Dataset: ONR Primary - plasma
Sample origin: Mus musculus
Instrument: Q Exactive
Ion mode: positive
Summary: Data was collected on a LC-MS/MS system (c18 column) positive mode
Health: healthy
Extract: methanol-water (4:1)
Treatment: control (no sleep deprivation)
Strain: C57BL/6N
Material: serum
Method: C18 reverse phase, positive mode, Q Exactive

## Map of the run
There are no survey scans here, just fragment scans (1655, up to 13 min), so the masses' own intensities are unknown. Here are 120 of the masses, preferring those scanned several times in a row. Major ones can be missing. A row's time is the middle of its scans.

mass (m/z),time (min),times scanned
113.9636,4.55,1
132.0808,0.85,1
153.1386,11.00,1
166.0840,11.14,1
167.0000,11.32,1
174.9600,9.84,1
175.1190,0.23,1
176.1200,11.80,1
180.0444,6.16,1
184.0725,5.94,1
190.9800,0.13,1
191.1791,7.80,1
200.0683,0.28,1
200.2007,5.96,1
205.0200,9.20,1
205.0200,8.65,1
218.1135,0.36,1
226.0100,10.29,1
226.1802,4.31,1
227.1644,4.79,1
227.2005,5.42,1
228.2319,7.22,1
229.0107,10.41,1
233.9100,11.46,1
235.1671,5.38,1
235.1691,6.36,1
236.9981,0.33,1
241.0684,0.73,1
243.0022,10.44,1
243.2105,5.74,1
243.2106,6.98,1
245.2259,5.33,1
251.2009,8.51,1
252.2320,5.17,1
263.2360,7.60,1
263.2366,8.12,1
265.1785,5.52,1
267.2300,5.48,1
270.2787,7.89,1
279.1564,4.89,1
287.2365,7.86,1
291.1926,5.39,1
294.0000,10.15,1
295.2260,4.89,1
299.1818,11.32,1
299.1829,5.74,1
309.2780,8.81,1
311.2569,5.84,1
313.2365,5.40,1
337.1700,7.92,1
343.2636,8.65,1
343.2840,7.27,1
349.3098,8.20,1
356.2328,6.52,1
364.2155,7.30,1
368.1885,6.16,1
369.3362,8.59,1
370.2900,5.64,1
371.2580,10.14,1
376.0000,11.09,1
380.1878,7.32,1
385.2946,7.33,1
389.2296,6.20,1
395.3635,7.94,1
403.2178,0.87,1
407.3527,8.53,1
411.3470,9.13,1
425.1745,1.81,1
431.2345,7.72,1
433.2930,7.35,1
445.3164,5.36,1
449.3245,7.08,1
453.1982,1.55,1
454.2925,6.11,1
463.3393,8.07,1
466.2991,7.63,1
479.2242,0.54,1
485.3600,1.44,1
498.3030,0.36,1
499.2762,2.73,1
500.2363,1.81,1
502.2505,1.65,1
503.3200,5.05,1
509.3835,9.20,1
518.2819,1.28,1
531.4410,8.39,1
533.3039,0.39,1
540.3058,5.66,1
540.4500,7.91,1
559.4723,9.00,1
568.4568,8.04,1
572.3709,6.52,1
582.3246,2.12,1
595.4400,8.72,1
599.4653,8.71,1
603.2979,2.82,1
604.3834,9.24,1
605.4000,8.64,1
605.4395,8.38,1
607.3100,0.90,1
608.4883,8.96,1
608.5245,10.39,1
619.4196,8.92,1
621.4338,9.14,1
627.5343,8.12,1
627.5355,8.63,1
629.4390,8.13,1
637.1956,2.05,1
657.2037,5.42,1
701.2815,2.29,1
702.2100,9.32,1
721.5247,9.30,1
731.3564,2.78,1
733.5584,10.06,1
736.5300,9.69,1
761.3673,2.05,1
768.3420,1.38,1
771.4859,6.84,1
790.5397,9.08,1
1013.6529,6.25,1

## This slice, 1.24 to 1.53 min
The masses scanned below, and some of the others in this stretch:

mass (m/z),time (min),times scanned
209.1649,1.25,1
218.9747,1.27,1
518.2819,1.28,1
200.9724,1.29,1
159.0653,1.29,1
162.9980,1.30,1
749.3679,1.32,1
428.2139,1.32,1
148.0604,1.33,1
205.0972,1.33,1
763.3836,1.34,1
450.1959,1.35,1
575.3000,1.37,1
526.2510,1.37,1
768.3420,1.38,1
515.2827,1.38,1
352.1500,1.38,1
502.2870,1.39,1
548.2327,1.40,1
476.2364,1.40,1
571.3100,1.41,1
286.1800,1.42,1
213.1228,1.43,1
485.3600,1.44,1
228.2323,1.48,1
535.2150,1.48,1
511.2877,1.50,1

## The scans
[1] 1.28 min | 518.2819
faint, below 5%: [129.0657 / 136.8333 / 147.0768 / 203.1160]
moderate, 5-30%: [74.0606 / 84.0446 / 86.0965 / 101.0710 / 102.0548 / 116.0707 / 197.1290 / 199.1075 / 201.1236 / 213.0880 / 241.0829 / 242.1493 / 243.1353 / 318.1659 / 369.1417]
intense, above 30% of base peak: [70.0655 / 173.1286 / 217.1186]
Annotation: Likely formula C22H39N5O9 ([M+H]+, ion C22H40N5O9+). Likely class: Polypeptides.
Fragment ions:
318.1659 = C13H24N3O6+
242.1493 = C11H20N3O3+
241.0829 = C10H13N2O5+
217.1186 = C9H17N2O4+
201.1236 = C9H17N2O3+
199.1075 = C9H15N2O3+
197.1290 = C10H17N2O2+
173.1286 = C8H17N2O2+
116.0707 = C5H10NO2+
102.0548 = C4H8NO2+
101.0710 = C4H9N2O+
86.0965 = C5H12N+
84.0446 = C4H6NO+
74.0606 = C3H8NO+
70.0655 = C4H8N+

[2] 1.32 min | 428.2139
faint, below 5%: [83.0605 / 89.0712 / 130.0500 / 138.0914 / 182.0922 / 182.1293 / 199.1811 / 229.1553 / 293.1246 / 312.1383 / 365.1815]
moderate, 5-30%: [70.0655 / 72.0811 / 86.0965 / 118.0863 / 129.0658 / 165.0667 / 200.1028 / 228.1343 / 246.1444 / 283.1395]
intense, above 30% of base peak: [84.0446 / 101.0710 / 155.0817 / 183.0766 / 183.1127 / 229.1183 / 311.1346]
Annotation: Likely formula C18H29N5O7 ([M+H]+, ion C18H30N5O7+).
Fragment ions:
311.1346 = C13H19N4O5+
283.1395 = C12H19N4O4+
246.1444 = C10H20N3O4+
229.1553 = C11H21N2O3+
229.1183 = C10H17N2O4+
228.1343 = C10H18N3O3+
200.1028 = C8H14N3O3+
183.1127 = C9H15N2O2+
183.0766 = C8H11N2O3+
165.0667 = C8H9N2O2+
155.0817 = C7H11N2O2+
129.0658 = C5H9N2O2+
118.0863 = C5H12NO2+
101.0710 = C4H9N2O+
86.0965 = C5H12N+
84.0446 = C4H6NO+
72.0811 = C4H10N+
70.0655 = C4H8N+
Structure candidates for C18H29N5O7 [M+H]+, most likely first:
CC(NC(=O)C1CCC(=O)N1)C(=O)NC(CCC(N)=O)C(=O)NC(C(=O)O)C(C)C (in silico) (15%)
something else (85%)

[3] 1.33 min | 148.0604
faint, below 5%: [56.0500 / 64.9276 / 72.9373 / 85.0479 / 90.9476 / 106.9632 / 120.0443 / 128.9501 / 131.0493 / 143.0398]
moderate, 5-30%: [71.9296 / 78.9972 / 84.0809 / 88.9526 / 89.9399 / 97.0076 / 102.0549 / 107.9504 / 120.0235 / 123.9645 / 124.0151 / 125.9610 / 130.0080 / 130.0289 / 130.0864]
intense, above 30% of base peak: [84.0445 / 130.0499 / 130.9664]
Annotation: [M+H]+ of C5H9NO4; a weak lead is glutamic acid, NC(CCC(=O)O)C(=O)O or something close to it.

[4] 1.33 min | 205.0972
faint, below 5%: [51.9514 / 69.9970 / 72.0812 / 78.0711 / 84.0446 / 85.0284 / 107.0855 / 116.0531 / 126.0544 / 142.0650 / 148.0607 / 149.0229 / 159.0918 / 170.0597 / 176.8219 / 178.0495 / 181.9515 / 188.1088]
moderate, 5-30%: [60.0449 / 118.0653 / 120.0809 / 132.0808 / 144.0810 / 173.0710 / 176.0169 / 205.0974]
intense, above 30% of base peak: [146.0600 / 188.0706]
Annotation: [M+H]+ of C11H12N2O2. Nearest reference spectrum Tryptophan, NC(Cc1c[nH]c2ccccc12)C(=O)O; the fit is partial, so an isomer is as likely. Ambiguous: O=C(O)CNCc1c[nH]c2ccccc12 fits too.
Fragment ions:
205.0974 = C11H13N2O2+ (precursor)
188.0706 = C11H10NO2+ (loss of NH3)
170.0597 = C11H8NO+ (loss of H2O + NH3)
159.0918 = C10H11N2+ (loss of CH2O2)
146.0600 = C9H8NO+ (loss of C2H5NO)
144.0810 = C10H10N+ (loss of CH3NO2)
142.0650 = C10H8N+ (loss of CH5NO2)
132.0808 = C9H10N+ (loss of C2H3NO2)
118.0653 = C8H8N+ (loss of C3H5NO2)

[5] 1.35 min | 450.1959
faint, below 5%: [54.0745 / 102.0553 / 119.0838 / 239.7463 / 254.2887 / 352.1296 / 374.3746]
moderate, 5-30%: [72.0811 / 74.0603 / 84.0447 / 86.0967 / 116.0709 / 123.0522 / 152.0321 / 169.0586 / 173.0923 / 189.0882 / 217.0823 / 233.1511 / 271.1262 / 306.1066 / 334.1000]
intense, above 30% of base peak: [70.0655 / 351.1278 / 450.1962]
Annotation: Comes out with scan 2, and the two masses fit one molecule, C18H29N5O7, as [M+H]+ there and [M+Na]+ here. That would make the ion C18H29N5NaO7+.
Fragment ions:
450.1962 = C18H29N5NaO7+ (precursor)
351.1278 = C13H20N4NaO6+ (loss of C5H9NO)
334.1000 = C13H17N3NaO6+
306.1066 = C12H17N3NaO5+
271.1262 = C10H20N2NaO5+
233.1511 = C13H22NaO2+
217.0823 = C8H13N2O5+
189.0882 = C10H14NaO2+
173.0923 = C7H13N2O3+
169.0586 = C5H10N2NaO3+
152.0321 = C5H7NNaO3+
116.0709 = C5H10NO2+
102.0553 = C4H8NO2+
86.0967 = C5H12N+
84.0447 = C4H6NO+
74.0603 = C3H8NO+
72.0811 = C4H10N+
70.0655 = C4H8N+

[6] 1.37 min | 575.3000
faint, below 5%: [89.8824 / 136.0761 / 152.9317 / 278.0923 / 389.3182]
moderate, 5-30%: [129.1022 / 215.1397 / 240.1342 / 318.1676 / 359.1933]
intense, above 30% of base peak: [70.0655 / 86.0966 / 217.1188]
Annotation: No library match. No confident formula. By mass alone: 129.1022 C6H13N2O+, 86.0966 C5H12N+, 70.0655 C4H8N+. Commonly read as 86.0966 (leucine or isoleucine immonium), 70.0655 (proline immonium), though other structures fit.

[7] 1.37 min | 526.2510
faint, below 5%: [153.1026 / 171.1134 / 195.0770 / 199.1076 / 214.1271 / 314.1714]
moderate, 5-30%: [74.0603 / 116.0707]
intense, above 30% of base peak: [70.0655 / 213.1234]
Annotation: Composition C23H36N5O9+; not identified further.
Fragment ions:
213.1234 = C10H17N2O3+
116.0707 = C5H10NO2+
74.0603 = C3H8NO+
70.0655 = C4H8N+

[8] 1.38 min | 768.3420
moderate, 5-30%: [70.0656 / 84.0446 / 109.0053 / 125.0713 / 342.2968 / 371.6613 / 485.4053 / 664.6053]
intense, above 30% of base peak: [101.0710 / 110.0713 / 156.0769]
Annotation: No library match. No confident formula. By mass alone: 156.0769 C6H10N3O2+, 125.0713 C6H9N2O+, 110.0713 C5H8N3+, 101.0710 C4H9N2O+, 84.0446 C4H6NO+, 70.0656 C4H8N+. Commonly read as 110.0713 (histidine immonium), though other structures fit.

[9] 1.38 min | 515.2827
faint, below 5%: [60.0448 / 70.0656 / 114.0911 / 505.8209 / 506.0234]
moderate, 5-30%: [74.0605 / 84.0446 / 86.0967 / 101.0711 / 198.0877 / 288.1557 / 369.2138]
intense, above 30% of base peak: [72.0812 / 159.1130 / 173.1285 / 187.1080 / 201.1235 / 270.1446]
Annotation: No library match. No confident formula. By mass alone: 173.1285 C8H17N2O2+, 159.1130 C7H15N2O2+, 101.0711 C4H9N2O+, 86.0967 C5H12N+, 84.0446 C4H6NO+, 74.0605 C3H8NO+, 72.0812 C4H10N+.

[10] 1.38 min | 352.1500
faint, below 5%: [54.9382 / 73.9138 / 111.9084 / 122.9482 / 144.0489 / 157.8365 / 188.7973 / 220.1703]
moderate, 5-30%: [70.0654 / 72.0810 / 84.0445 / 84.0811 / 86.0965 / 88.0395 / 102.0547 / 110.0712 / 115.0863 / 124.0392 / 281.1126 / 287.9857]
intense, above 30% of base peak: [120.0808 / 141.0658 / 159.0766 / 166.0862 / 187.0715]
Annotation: [M+H]+ of C16H21N3O6; a weak lead is Ala-Asp-Phe, CC(N)C(=O)NC(CC(=O)O)C(=O)NC(Cc1ccccc1)C(=O)O or something close to it.
Fragment ions:
281.1126 = C13H17N2O5+ (loss of C3H5NO)
220.1703 = C14H22NO+
187.0715 = C7H11N2O4+
166.0862 = C9H12NO2+
159.0766 = C6H11N2O3+
141.0658 = C6H9N2O2+
124.0392 = C6H6NO2+
120.0808 = C8H10N+
115.0863 = C5H11N2O+
110.0712 = C5H8N3+
102.0547 = C4H8NO2+
88.0395 = C3H6NO2+
86.0965 = C5H12N+
84.0811 = C5H10N+
84.0445 = C4H6NO+
72.0810 = C4H10N+
70.0654 = C4H8N+

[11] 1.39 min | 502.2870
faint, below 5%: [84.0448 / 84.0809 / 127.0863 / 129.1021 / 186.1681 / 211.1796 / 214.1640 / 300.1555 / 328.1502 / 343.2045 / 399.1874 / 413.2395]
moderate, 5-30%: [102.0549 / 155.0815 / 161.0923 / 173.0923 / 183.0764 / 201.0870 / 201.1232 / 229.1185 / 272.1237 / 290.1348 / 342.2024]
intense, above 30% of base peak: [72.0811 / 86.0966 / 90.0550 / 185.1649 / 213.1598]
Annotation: Likely formula C22H39N5O8 ([M+H]+, ion C22H40N5O8+). Likely class: Polypeptides.
Fragment ions:
413.2395 = C19H33N4O6+ (loss of C3H7NO2)
342.2024 = C16H28N3O5+
290.1348 = C11H20N3O6+
272.1237 = C11H18N3O5+
229.1185 = C10H17N2O4+
213.1598 = C11H21N2O2+
201.1232 = C9H17N2O3+
201.0870 = C8H13N2O4+
185.1649 = C10H21N2O+
183.0764 = C8H11N2O3+
173.0923 = C7H13N2O3+
161.0923 = C6H13N2O3+
155.0815 = C7H11N2O2+
102.0549 = C4H8NO2+
90.0550 = C3H8NO2+
86.0966 = C5H12N+
72.0811 = C4H10N+

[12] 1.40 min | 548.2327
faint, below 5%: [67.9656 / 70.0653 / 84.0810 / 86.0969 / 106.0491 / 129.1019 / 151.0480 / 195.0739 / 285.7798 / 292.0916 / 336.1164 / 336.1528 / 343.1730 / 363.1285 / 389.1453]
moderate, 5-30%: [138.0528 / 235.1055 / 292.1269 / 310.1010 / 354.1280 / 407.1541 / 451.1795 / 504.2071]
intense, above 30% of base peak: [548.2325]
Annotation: Likely formula C23H35N5O9 ([M+Na]+, ion C23H35N5NaO9+). This ion alone may not settle the call.
Fragment ions:
548.2325 = C23H35N5NaO9+ (precursor)
451.1795 = C18H28N4NaO8+ (loss of C5H7NO)
407.1541 = C16H24N4NaO7+
389.1453 = C18H21N4O6+
354.1280 = C13H21N3NaO7+
310.1010 = C11H17N3NaO6+
292.1269 = C12H19N3NaO4+
235.1055 = C10H16N2NaO3+
195.0739 = C7H12N2NaO3+
151.0480 = C5H8N2NaO2+
138.0528 = C5H9NNaO2+
129.1019 = C6H13N2O+
106.0491 = C3H8NO3+
86.0969 = C5H12N+
84.0810 = C5H10N+
70.0653 = C4H8N+

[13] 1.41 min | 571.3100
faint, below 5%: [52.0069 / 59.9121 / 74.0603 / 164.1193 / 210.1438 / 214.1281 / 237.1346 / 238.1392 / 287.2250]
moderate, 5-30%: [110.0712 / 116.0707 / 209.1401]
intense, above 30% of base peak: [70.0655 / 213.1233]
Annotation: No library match. No confident formula. By mass alone: 116.0707 C5H10NO2+, 110.0712 C5H8N3+, 70.0655 C4H8N+. Commonly read as 110.0712 (histidine immonium), 70.0655 (proline immonium), though other structures fit.

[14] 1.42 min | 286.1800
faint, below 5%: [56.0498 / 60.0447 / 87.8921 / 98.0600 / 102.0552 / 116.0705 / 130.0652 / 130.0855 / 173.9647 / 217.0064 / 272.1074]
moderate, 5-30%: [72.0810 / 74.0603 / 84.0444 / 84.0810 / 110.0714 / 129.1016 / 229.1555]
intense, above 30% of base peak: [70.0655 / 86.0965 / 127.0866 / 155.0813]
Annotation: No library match. No confident formula. By mass alone: 110.0714 C5H8N3+, 86.0965 C5H12N+, 84.0810 C5H10N+, 84.0444 C4H6NO+, 74.0603 C3H8NO+, 72.0810 C4H10N+, 70.0655 C4H8N+. Commonly read as 86.0965 (leucine or isoleucine immonium), 84.0810 (lysine or pipecolate immonium), 70.0655 (proline immonium), though other structures fit.

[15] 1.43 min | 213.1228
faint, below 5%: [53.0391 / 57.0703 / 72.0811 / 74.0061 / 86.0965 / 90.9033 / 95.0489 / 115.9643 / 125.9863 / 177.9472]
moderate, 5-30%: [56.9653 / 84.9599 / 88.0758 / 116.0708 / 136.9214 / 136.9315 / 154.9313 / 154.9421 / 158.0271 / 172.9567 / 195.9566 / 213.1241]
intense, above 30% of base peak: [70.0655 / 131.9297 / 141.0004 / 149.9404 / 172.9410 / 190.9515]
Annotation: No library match. No confident formula. By mass alone: 116.0708 C5H10NO2+, 88.0758 C4H10NO+, 70.0655 C4H8N+. Commonly read as 70.0655 (proline immonium), though other structures fit.

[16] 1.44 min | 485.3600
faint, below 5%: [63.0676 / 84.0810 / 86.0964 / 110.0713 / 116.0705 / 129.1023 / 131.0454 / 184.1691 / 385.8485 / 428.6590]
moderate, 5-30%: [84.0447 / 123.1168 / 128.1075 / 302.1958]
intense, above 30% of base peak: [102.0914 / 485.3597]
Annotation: [M+H]+ of C26H48N2O6; best candidate, uncertain: CC1(C)CC(OC(=O)CCC(=O)OC2CC(C)(C)N(CCO)C(C)(C)C2)CC(C)(C)N1CCO. Likely class: Piperidines.
Fragment ions:
485.3597 = C26H49N2O6+ (precursor)
302.1958 = C15H28NO5+
128.1075 = C7H14NO+
123.1168 = C9H15+
102.0914 = C5H12NO+
84.0447 = C4H6NO+
Structure candidates for C26H48N2O6 [M+H]+, most likely first:
CC1(C)CC(OC(=O)CCC(=O)OC2CC(C)(C)N(CCO)C(C)(C)C2)CC(C)(C)N1CCO (54%)
CCON1C(C)(C)CC(OC(=O)CCC(=O)OC2CC(C)(C)N(OCC)C(C)(C)C2)CC1(C)C (4%)
something else (42%)

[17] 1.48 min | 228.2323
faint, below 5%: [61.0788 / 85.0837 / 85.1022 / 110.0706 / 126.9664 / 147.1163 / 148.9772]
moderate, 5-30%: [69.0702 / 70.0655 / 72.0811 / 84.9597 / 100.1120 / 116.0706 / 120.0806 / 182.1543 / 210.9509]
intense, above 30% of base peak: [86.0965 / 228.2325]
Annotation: Composition C14H30NO+; not identified further.
Fragment ions:
228.2325 = C14H30NO+ (precursor)
100.1120 = C6H14N+
86.0965 = C5H12N+
85.1022 = C6H13+
72.0811 = C4H10N+
70.0655 = C4H8N+
69.0702 = C5H9+

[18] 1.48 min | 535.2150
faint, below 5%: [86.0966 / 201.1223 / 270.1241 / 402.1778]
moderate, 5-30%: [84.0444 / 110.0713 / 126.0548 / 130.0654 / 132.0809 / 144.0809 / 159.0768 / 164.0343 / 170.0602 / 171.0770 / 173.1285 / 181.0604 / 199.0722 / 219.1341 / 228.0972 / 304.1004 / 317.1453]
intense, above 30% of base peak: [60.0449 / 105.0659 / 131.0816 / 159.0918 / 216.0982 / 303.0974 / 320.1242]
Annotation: Ion formula probably C23H31N6O9+.
Fragment ions:
402.1778 = C19H24N5O5+
320.1242 = C15H18N3O5+
317.1453 = C12H21N4O6+
303.0974 = C15H15N2O5+
270.1241 = C15H16N3O2+
228.0972 = C9H14N3O4+
219.1341 = C9H19N2O4+
216.0982 = C8H14N3O4+
181.0604 = C8H9N2O3+
173.1285 = C8H17N2O2+
171.0770 = C7H11N2O3+
170.0602 = C11H8NO+
164.0343 = C8H6NO3+
159.0918 = C10H11N2+
159.0768 = C6H11N2O3+
144.0809 = C10H10N+
132.0809 = C9H10N+
131.0816 = C5H11N2O2+
130.0654 = C9H8N+
126.0548 = C6H8NO2+
110.0713 = C5H8N3+
105.0659 = C3H9N2O2+
86.0966 = C5H12N+
84.0444 = C4H6NO+
60.0449 = C2H6NO+

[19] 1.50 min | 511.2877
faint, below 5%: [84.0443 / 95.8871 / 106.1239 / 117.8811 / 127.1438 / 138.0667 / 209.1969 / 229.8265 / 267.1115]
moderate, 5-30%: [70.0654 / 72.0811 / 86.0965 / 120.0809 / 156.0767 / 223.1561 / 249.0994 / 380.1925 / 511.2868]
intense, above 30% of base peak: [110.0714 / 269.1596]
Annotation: Ion formula probably C23H39N6O7+.
Fragment ions:
511.2868 = C23H39N6O7+ (precursor)
380.1925 = C17H26N5O5+
269.1596 = C11H25O7+
223.1561 = C11H19N4O+
156.0767 = C6H10N3O2+
138.0667 = C6H8N3O+
120.0809 = C8H10N+
110.0714 = C5H8N3+
86.0965 = C5H12N+
72.0811 = C4H10N+
70.0654 = C4H8N+

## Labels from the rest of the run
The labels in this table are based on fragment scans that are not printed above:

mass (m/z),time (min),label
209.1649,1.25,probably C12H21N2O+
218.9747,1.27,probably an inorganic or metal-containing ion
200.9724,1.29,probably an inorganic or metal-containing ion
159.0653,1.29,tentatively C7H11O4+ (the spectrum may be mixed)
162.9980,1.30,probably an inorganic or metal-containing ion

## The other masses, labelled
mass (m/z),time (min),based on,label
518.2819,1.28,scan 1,probably C22H39N5O9 [M+H]+
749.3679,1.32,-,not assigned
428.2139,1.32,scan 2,probably C18H29N5O7 [M+H]+
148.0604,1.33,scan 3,"tentatively glutamic acid or an isomer, C5H9NO4 [M+H]+"
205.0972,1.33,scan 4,"tentatively Tryptophan or an isomer, C11H12N2O2 [M+H]+"
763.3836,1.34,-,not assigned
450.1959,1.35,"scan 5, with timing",probably [M+Na]+ of the molecule that gives 428.2139 (C18H29N5O7)
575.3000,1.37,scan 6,not assigned
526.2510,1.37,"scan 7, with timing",probably [M+H]+ of the molecule that gives 548.2327 (C23H35N5O9)
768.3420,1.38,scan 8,not assigned
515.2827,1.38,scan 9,not assigned
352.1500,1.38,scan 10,"tentatively Ala-Asp-Phe or an isomer, C16H21N3O6 [M+H]+"
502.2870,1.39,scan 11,probably C22H39N5O8 [M+H]+
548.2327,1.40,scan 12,probably C23H35N5O9 [M+Na]+
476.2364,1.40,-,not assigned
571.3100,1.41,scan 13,not assigned
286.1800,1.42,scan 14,not assigned
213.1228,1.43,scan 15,not assigned
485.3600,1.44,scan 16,"tentatively CC1(C)CC(OC(=O)CCC(=O)OC2CC(C)(C)N(CCO)C(C)(C)C2)CC(C)(C)N1CCO, C26H48N2O6 [M+H]+, usually a lab contaminant"
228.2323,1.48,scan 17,C14H30NO+
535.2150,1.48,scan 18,tentatively C23H31N6O9+
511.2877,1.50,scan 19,tentatively C23H39N6O7+

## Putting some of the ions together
- At 1.32 min, 2 masses probably come from one molecule, C18H29N5O7: 428.2139 [M+H]+ and 450.1959 [M+Na]+.
- At 1.40 min, 2 masses probably come from one molecule, C23H35N5O9: 548.2327 [M+Na]+ and 526.2510 [M+H]+.